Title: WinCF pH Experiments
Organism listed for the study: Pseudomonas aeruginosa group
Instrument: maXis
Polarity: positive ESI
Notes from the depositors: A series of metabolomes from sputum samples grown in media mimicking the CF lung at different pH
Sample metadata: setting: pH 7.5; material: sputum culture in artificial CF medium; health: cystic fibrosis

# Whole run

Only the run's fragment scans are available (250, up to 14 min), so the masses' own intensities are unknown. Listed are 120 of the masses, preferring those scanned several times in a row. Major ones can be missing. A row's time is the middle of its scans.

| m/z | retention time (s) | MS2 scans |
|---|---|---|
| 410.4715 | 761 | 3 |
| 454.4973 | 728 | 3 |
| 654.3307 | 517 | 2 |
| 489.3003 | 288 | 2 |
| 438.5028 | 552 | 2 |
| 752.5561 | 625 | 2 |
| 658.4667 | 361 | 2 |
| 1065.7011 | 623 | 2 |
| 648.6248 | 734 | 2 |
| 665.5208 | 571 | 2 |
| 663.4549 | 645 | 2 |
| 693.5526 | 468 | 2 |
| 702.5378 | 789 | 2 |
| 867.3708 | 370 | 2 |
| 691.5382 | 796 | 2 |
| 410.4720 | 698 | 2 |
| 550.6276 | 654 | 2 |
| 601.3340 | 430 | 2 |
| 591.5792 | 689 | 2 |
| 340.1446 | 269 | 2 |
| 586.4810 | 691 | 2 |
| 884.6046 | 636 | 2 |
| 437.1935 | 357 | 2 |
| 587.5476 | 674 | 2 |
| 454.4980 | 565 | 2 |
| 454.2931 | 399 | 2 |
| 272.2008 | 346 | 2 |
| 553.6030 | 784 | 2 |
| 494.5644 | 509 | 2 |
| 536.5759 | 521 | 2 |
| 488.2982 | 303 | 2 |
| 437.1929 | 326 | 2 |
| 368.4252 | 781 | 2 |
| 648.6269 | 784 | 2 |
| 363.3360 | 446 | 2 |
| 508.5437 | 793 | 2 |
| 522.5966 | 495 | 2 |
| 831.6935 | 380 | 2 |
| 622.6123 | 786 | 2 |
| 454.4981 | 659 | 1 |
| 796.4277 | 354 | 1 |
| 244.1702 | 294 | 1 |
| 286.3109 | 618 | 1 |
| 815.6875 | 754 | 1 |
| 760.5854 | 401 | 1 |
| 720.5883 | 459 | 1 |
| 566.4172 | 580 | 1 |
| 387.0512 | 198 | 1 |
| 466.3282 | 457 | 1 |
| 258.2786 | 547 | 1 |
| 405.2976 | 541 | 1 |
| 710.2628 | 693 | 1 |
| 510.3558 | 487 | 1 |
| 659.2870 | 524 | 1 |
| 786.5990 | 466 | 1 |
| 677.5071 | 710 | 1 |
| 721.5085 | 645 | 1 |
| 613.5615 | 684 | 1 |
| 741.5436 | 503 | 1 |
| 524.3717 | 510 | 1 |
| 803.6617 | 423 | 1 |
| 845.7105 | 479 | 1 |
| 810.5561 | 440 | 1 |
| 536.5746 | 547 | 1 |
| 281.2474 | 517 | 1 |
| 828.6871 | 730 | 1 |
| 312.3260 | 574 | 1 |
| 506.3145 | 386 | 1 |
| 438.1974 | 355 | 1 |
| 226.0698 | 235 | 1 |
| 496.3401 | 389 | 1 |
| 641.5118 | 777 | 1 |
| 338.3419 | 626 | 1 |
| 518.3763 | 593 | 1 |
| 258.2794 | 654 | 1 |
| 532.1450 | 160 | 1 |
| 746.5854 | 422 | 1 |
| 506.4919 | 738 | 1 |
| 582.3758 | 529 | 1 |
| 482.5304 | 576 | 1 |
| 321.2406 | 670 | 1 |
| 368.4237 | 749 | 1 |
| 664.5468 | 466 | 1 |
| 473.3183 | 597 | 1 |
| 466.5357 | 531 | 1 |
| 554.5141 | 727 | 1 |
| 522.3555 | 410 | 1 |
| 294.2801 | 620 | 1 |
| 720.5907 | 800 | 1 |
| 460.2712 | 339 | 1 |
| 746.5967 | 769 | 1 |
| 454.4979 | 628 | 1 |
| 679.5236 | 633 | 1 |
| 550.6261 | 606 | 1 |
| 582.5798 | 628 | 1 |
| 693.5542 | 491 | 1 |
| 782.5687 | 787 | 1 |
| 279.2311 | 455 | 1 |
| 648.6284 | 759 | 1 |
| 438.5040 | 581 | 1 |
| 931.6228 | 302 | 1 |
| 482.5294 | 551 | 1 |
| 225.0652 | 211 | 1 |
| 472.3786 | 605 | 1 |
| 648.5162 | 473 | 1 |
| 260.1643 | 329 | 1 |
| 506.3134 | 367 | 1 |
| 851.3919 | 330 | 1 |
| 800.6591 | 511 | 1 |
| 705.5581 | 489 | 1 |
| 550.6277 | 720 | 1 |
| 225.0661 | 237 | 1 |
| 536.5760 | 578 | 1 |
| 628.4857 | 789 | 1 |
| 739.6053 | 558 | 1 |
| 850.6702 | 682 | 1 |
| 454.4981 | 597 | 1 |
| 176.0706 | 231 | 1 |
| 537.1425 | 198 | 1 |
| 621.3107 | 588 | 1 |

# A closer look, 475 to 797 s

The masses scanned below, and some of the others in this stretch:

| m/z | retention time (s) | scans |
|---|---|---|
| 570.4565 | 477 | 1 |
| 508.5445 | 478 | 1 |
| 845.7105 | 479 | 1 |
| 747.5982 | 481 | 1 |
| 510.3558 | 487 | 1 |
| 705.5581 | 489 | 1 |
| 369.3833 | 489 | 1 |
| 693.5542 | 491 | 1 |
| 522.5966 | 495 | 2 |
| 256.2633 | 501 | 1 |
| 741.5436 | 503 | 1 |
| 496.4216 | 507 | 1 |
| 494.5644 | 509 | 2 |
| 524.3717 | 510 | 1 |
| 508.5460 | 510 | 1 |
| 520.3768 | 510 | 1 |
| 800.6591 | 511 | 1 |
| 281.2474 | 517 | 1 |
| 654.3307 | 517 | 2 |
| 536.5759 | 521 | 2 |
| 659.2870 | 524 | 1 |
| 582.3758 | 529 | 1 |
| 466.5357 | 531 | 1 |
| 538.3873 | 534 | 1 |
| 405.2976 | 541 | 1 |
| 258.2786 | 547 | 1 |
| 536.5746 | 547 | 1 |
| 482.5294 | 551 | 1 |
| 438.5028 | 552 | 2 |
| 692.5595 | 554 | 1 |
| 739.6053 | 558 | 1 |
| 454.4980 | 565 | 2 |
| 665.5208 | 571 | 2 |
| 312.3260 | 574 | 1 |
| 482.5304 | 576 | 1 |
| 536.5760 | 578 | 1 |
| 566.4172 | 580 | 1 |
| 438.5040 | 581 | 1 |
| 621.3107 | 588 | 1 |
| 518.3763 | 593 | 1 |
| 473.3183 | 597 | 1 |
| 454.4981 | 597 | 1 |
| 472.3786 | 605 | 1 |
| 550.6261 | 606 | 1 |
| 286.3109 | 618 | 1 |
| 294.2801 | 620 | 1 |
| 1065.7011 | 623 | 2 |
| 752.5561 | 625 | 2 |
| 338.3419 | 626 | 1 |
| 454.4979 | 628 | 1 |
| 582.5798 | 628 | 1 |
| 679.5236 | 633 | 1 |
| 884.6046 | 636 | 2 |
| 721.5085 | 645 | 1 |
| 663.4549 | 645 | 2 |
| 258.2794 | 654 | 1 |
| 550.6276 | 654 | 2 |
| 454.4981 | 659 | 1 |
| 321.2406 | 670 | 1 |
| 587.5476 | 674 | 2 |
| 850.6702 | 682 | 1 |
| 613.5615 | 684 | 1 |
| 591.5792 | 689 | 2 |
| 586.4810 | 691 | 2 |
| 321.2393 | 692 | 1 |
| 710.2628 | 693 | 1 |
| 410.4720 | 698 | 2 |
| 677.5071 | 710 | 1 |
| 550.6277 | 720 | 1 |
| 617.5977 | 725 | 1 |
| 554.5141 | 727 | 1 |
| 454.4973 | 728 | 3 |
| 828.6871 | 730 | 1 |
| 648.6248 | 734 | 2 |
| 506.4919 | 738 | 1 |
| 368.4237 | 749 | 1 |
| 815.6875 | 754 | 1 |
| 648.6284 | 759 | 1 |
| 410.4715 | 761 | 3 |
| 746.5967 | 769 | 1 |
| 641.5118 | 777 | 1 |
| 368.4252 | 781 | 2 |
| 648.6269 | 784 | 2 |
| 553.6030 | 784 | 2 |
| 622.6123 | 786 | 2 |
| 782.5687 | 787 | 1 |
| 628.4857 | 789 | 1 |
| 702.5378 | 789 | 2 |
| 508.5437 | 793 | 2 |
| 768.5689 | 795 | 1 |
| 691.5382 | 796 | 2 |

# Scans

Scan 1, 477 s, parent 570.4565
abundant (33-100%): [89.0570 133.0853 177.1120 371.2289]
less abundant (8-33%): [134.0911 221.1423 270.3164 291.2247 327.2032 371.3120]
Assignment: Tentative composition C29H64NO9+.

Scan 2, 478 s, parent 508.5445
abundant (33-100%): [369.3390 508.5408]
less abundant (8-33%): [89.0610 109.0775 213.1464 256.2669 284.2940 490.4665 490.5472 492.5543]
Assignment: Tentative composition C34H70NO+. This scan alone may not settle the call. Much of the strong signal is not assigned to this ion.

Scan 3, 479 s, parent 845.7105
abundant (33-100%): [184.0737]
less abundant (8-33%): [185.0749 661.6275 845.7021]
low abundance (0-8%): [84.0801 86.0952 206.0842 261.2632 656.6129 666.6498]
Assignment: Probably PC O-40:2, C48H94NO7P, as [M+NH4]+. (p = 0.75).
Peak assignments:
84.0801: C5H10N+
184.0737: C5H15NO4P+
656.6129: C40H83NO3P+
845.7021: C48H98N2O7P+ (precursor)

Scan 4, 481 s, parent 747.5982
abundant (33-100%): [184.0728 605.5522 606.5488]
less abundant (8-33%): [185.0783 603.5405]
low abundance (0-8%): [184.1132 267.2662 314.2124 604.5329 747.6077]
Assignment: Tentatively the lipid SM 36:1;O3 (C41H83N2O7P, [M+H]+). This scan alone may not settle the call. (p = 0.68).
Peak assignments:
184.0728: C5H15NO4P+
267.2662: C18H35O+
314.2124: C20H28NO2+
747.6077: C41H84N2O7P+ (precursor)

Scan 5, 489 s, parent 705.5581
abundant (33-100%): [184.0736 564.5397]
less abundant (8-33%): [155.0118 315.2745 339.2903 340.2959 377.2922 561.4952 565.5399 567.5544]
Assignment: Neutral losses: C2H8NO4P to 564.5397. No confident formula. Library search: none.

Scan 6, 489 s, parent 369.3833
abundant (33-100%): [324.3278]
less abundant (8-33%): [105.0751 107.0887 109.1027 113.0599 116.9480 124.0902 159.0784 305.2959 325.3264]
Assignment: Tentative composition C23H49N2O+. Much of the strong signal is not assigned to this ion.

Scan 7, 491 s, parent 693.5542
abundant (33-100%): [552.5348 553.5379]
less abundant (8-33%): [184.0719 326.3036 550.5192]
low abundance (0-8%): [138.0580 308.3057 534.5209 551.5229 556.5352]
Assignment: Tentative composition C37H78N2O7P+. (p = 0.58).
Peak assignments:
184.0719: C5H15NO4P+
326.3036: C20H40NO2+
534.5209: C35H68NO2+
550.5192: C35H68NO3+
552.5348: C35H70NO3+

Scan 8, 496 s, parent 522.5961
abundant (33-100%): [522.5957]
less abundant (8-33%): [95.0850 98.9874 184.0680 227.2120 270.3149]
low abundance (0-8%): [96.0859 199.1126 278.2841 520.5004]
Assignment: Tentative composition C36H76N+.

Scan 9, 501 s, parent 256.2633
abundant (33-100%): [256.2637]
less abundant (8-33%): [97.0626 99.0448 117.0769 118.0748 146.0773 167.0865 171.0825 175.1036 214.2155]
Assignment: Tentative composition C16H34NO+. Much of the strong signal is not assigned to this ion.

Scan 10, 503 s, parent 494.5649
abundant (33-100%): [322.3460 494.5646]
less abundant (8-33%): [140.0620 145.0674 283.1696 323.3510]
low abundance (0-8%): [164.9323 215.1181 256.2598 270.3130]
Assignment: Tentative composition C34H72N+.

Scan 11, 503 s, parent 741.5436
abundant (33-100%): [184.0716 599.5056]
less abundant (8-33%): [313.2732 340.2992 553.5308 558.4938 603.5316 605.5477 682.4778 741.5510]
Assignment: No confident formula. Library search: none.

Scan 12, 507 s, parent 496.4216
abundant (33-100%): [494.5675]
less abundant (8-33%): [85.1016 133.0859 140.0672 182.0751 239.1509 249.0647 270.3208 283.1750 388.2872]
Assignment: Tentative composition C26H58NO7+. Much of the strong signal is not assigned to this ion.

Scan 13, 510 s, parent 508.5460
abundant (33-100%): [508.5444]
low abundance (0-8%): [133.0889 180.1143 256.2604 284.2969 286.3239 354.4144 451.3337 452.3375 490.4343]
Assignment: Tentative composition C34H70NO+.

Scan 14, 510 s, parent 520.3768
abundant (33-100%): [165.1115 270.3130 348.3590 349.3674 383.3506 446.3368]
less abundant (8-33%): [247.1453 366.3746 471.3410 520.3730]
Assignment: Tentative composition C27H55NO6P+. This scan alone may not settle the call.

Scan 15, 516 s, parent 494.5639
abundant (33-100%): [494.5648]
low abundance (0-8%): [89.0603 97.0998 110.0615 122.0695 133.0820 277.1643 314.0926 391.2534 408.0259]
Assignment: Tentative composition C34H72N+. This scan alone may not settle the call.

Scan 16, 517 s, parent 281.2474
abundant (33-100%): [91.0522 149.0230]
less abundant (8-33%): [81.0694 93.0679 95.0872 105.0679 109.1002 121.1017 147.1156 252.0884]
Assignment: The ion is C18H33O2+. Much of the strong signal is not assigned to this ion.

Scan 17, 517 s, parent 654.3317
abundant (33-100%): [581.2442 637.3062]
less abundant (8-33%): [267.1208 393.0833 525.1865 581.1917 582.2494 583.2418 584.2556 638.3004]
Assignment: Tentative composition C33H54NO8P2+. This spectrum alone may not be enough to confirm it. (p = 0.64).
Structure candidates for C33H50O8P2 [M+NH4]+, most likely first:
30% CC(C)(C)c1ccc(OP2(=O)OCC3(CO2)COP(=O)(Oc2ccc(C(C)(C)C)cc2C(C)(C)C)OC3)c(C(C)(C)C)c1
70% other
Peak assignments:
267.1208: C14H19O5+
393.0833: C15H23O8P2+
581.2442: C29H43O8P2+ loss of C4H11N
583.2418: C28H43NO8P2+•
584.2556: C28H44NO8P2+ loss of C5H10
637.3062: C33H51O8P2+ loss of NH3
638.3004: C32H50NO8P2+ loss of CH4

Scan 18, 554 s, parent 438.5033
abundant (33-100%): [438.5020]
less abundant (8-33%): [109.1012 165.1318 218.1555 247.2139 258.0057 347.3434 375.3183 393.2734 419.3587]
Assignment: Tentative composition C30H64N+. Much of the strong signal is not assigned to this ion.

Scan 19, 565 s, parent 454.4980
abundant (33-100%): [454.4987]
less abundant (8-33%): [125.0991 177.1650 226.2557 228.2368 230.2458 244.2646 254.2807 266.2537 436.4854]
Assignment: Tentative composition C30H64NO+. This scan alone may not settle the call. Much of the strong signal is not assigned to this ion.

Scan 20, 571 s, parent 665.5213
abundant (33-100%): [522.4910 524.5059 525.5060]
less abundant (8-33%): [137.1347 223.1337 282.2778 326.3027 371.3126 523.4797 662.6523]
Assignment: Tentative composition C35H74N2O7P+. (p = 0.58).
Peak assignments:
223.1337: C13H19O3+
282.2778: C18H36NO+
523.4797: C32H63N2O3+
524.5059: C33H66NO3+

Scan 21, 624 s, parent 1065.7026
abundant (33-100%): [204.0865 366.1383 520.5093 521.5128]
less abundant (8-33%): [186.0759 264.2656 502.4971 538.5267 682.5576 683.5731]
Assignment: C54H101N2O18+; most likely C54H100N2O18 as [M+H]+. No structure assigned. (p = 0.81). Class: Sphingolipids.
Structure candidates for C54H100N2O18 [M+H]+, most likely first:
18% GA2 d18:1/16:0, CCCCCCCCCCCCCC=CC(O)C(COC1OC(CO)C(OC2OC(CO)C(OC3OC(CO)C(O)C(O)C3NC(C)=O)C(O)C2O)C(O)C1O)NC(=O)CCCCCCCCCCCCCCC
17% CCCCCCCCCCCCCC=CC(O)C(COC1OC(CO)C(OC2OC(CO)C(O)C(OC3OC(CO)C(O)C(O)C3NC(C)=O)C2O)C(O)C1O)NC(=O)CCCCCCCCCCCCCCC
14% GA2 d18:0/16:1, CCCCCCCCCC=CCCCCC(=O)NC(COC1OC(CO)C(OC2OC(CO)C(OC3OC(CO)C(O)C(O)C3NC(C)=O)C(O)C2O)C(O)C1O)C(O)CCCCCCCCCCCCCCC
7% GA2 d20:1/14:0, CCCCCCCCCCCCCCCC=CC(O)C(COC1OC(CO)C(OC2OC(CO)C(OC3OC(CO)C(O)C(O)C3NC(C)=O)C(O)C2O)C(O)C1O)NC(=O)CCCCCCCCCCCCC
44% other
Peak assignments:
186.0759: C8H12NO4+
204.0865: C8H14NO5+
366.1383: C14H24NO10+
502.4971: C34H64NO+
682.5576: C40H76NO7+

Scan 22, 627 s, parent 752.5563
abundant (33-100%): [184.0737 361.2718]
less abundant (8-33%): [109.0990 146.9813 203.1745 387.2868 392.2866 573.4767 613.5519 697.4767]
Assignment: Tentative composition C43H79NO7P+.
Peak assignments:
184.0737: C5H15NO4P+
361.2718: C23H37O3+
387.2868: C25H39O3+
613.5519: C41H73O3+

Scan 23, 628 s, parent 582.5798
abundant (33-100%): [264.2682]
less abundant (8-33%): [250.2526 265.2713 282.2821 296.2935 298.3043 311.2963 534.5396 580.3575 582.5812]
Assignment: The ion is C37H76NO3+. This scan alone may not settle the call. (p = 0.90).
Peak assignments:
250.2526: C17H32N+
264.2682: C18H34N+
296.2935: C19H38NO+
582.5812: C37H76NO3+ (precursor)

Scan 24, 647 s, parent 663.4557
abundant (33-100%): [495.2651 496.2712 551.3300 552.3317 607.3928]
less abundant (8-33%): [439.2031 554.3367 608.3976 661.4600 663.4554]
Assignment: Likely Tris(2,4-di-tert-butylphenyl)phosphate, CC(C)(C)c1ccc(OP(=O)(Oc2ccc(C(C)(C)C)cc2C(C)(C)C)Oc2ccc(C(C)(C)C)cc2C(C)(C)C)c(C(C)(C)C)c1 (C42H63O4P, [M+H]+). (p = 0.81). Class: Organic phosphoric acids and derivatives.
Structure candidates for C42H63O4P [M+H]+, most likely first:
81% Tris(2,4-di-tert-butylphenyl)phosphate, CC(C)(C)c1ccc(OP(=O)(Oc2ccc(C(C)(C)C)cc2C(C)(C)C)Oc2ccc(C(C)(C)C)cc2C(C)(C)C)c(C(C)(C)C)c1
19% other
Peak assignments:
439.2031: C26H32O4P+
495.2651: C30H40O4P+
551.3300: C34H48O4P+
607.3928: C38H56O4P+ loss of C4H8
608.3976: C38H57O4P+•
663.4554: C42H64O4P+ (precursor)

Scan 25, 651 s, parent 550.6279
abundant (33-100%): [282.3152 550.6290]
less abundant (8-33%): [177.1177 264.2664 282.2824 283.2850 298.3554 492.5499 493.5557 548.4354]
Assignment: Tentative composition C38H80N+.

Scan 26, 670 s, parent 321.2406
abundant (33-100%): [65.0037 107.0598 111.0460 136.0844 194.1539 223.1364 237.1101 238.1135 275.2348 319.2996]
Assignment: Neutral losses: CH2O2 to 275.2348. By mass alone: 107.0598 C6H7N2+. No confident formula. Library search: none.

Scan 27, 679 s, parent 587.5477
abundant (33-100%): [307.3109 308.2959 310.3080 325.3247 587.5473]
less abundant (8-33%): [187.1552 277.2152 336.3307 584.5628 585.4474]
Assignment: Tentative composition C38H71N2O2+. This scan alone may not settle the call.

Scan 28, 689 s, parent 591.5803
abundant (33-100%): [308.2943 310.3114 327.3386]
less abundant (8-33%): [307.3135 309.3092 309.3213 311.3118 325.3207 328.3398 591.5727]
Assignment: [M+H]+ of C38H74N2O2; probably N-[2-[[(Z)-octadec-9-enoyl]amino]ethyl]octadecanamide, CCCCCCCCC=CCCCCCCCC(=O)NCCNC(=O)CCCCCCCCCCCCCCCCC or a near isomer. (p = 0.71). Class: Fatty Acyls.
Peak assignments:
308.2943: C20H38NO+
310.3114: C20H40NO+
325.3207: C20H41N2O+
327.3386: C20H43N2O+

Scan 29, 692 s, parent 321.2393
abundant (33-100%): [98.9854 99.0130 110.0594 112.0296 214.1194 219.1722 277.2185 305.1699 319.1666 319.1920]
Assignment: No confident formula. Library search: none.

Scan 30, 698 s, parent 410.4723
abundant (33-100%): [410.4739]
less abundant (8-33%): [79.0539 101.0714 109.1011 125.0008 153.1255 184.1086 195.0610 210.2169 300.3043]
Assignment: Tentative composition C28H60N+.

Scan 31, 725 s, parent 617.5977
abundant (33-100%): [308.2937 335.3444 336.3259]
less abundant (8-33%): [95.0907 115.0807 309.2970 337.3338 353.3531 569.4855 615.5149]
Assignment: Tentative composition C40H77N2O2+. Much of the strong signal is not assigned to this ion.

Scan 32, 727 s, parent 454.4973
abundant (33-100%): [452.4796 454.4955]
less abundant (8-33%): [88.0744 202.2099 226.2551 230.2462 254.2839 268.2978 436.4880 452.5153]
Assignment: Tentative composition C30H64NO+. This scan alone may not settle the call.

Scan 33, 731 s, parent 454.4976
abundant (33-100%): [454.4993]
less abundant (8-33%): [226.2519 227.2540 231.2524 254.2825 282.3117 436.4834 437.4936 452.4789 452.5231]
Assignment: Tentative composition C30H64NO+.

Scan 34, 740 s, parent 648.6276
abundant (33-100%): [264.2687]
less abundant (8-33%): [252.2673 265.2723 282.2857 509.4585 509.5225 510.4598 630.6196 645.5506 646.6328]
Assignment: Probably Cer 42:2;O2, C42H81NO3, as [M+H]+. (p = 0.79).
Peak assignments:
252.2673: C17H34N+
264.2687: C18H34N+
630.6196: C42H80NO2+ loss of H2O

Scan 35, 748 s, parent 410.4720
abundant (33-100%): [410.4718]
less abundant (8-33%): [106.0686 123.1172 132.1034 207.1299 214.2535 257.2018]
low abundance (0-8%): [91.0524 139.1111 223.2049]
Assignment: Tentative composition C28H60N+.

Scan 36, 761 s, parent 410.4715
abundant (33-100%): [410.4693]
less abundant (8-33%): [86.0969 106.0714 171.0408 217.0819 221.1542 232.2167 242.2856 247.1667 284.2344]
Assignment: Tentative composition C28H60N+.

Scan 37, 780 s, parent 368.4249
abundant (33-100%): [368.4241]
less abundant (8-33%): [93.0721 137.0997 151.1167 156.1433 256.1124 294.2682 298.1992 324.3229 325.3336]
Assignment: Tentative composition C25H54N+.

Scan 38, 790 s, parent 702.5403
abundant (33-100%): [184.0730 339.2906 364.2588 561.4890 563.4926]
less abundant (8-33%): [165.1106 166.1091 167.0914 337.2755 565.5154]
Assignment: Tentative composition C39H77NO7P+. This scan alone may not settle the call. (p = 0.80).
Peak assignments:
184.0730: C5H15NO4P+
339.2906: C21H39O3+
364.2588: C18H39NO4P+
561.4890: C36H65O4+
565.5154: C36H69O4+

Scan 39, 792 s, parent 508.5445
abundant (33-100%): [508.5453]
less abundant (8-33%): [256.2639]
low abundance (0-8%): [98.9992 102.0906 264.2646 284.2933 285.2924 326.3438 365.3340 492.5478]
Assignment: Tentative composition C34H70NO+.

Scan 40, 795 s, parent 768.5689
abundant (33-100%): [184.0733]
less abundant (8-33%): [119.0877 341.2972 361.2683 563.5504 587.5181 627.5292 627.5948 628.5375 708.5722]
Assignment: No confident formula. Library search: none.

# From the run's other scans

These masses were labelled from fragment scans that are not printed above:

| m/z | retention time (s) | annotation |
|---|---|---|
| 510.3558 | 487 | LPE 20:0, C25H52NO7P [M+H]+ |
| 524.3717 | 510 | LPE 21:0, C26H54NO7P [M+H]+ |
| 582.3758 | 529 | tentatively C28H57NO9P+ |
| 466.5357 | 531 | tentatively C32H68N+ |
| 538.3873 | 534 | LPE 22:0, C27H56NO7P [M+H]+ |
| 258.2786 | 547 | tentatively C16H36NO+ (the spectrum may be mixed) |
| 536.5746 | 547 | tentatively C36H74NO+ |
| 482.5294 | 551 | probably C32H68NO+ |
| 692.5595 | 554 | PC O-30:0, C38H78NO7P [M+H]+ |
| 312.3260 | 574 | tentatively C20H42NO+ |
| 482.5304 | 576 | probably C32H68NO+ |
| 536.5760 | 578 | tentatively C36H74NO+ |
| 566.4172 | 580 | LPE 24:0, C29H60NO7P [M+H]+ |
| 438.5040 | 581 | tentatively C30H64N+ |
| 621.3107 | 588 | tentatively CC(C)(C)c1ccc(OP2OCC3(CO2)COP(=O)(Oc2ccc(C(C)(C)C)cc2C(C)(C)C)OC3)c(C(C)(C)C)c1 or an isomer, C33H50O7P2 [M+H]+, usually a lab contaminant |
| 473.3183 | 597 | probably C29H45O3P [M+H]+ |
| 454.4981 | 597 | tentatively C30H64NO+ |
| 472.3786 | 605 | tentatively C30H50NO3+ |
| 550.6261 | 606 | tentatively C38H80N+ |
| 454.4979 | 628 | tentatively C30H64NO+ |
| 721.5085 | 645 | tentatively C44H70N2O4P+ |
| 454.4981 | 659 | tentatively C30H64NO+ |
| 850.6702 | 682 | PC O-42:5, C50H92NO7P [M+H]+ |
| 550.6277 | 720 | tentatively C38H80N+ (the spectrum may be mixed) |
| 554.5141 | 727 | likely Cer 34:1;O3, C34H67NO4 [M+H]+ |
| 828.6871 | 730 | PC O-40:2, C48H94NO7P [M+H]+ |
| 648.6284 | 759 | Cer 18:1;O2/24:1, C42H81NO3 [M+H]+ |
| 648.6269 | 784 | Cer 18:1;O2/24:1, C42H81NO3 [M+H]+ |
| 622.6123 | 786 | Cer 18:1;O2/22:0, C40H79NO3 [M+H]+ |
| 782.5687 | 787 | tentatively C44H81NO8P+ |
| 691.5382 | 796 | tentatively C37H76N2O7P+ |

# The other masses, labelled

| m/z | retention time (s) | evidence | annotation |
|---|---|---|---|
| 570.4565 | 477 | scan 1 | tentatively C29H64NO9+ |
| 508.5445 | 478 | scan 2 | tentatively C34H70NO+ (the spectrum may be mixed) |
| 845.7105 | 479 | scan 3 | likely PC O-40:2, C48H94NO7P [M+NH4]+ |
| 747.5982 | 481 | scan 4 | tentatively SM 36:1;O3, C41H83N2O7P [M+H]+ |
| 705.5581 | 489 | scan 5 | unlabelled |
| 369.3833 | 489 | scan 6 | tentatively C23H49N2O+ (the spectrum may be mixed) |
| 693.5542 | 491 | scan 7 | tentatively C37H78N2O7P+ |
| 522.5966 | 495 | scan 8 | tentatively C36H76N+ |
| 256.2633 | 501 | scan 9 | tentatively C16H34NO+ (the spectrum may be mixed) |
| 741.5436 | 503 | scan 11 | unlabelled |
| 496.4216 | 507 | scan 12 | tentatively C26H58NO7+ (the spectrum may be mixed) |
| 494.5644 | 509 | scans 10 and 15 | tentatively C34H72N+ |
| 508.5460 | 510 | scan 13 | tentatively C34H70NO+ |
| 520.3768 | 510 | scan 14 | tentatively C27H55NO6P+ |
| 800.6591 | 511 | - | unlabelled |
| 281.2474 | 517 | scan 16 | probably C18H33O2+ (the spectrum may be mixed) |
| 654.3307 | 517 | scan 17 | tentatively C33H54NO8P2+ |
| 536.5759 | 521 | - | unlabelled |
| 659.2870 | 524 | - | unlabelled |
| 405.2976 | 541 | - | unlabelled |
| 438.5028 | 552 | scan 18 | tentatively C30H64N+ (the spectrum may be mixed) |
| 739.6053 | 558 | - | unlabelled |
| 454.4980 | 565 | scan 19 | tentatively C30H64NO+ (the spectrum may be mixed) |
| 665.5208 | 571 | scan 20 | tentatively C35H74N2O7P+ |
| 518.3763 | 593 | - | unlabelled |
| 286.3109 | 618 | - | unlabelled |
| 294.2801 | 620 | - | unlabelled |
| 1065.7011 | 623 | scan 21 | probably C54H100N2O18 [M+H]+ |
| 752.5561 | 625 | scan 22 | tentatively C43H79NO7P+ |
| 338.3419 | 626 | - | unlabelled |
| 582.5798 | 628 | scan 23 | probably C37H76NO3+ |
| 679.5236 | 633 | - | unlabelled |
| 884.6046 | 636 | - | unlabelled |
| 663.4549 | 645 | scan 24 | likely Tris(2,4-di-tert-butylphenyl)phosphate, C42H63O4P [M+H]+, usually a lab contaminant |
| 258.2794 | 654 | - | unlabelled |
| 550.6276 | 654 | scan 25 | tentatively C38H80N+ |
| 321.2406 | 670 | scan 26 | unlabelled |
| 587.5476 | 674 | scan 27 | tentatively C38H71N2O2+ |
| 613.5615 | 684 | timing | probably [M+Na]+ of the molecule that gives 591.5792 (C38H74N2O2), usually a lab contaminant |
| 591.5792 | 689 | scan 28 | likely N-[2-[[(Z)-octadec-9-enoyl]amino]ethyl]octadecanamide or an isomer, C38H74N2O2 [M+H]+, usually a lab contaminant |
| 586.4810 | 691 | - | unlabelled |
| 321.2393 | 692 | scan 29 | unlabelled |
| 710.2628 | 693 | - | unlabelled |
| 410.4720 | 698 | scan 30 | tentatively C28H60N+ |
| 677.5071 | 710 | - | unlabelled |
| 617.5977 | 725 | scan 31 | tentatively C40H77N2O2+ (the spectrum may be mixed) |
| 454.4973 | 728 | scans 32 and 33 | tentatively C30H64NO+ |
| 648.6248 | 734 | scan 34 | likely Cer 42:2;O2, C42H81NO3 [M+H]+ |
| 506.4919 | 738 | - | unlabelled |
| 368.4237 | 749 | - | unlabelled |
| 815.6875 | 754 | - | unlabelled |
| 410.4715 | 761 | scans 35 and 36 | tentatively C28H60N+ |
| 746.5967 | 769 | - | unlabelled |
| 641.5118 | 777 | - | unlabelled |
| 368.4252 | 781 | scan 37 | tentatively C25H54N+ |
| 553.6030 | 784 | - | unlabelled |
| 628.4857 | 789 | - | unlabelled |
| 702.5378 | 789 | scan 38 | tentatively C39H77NO7P+ |
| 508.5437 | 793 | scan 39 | tentatively C34H70NO+ |
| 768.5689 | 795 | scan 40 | unlabelled |

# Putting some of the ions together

- At 689 s, 2 masses probably come from one molecule, likely N-[2-[[(Z)-octadec-9-enoyl]amino]ethyl]octadecanamide or an isomer (C38H74N2O2), usually a lab contaminant: 591.5792 [M+H]+ and 613.5615 [M+Na]+.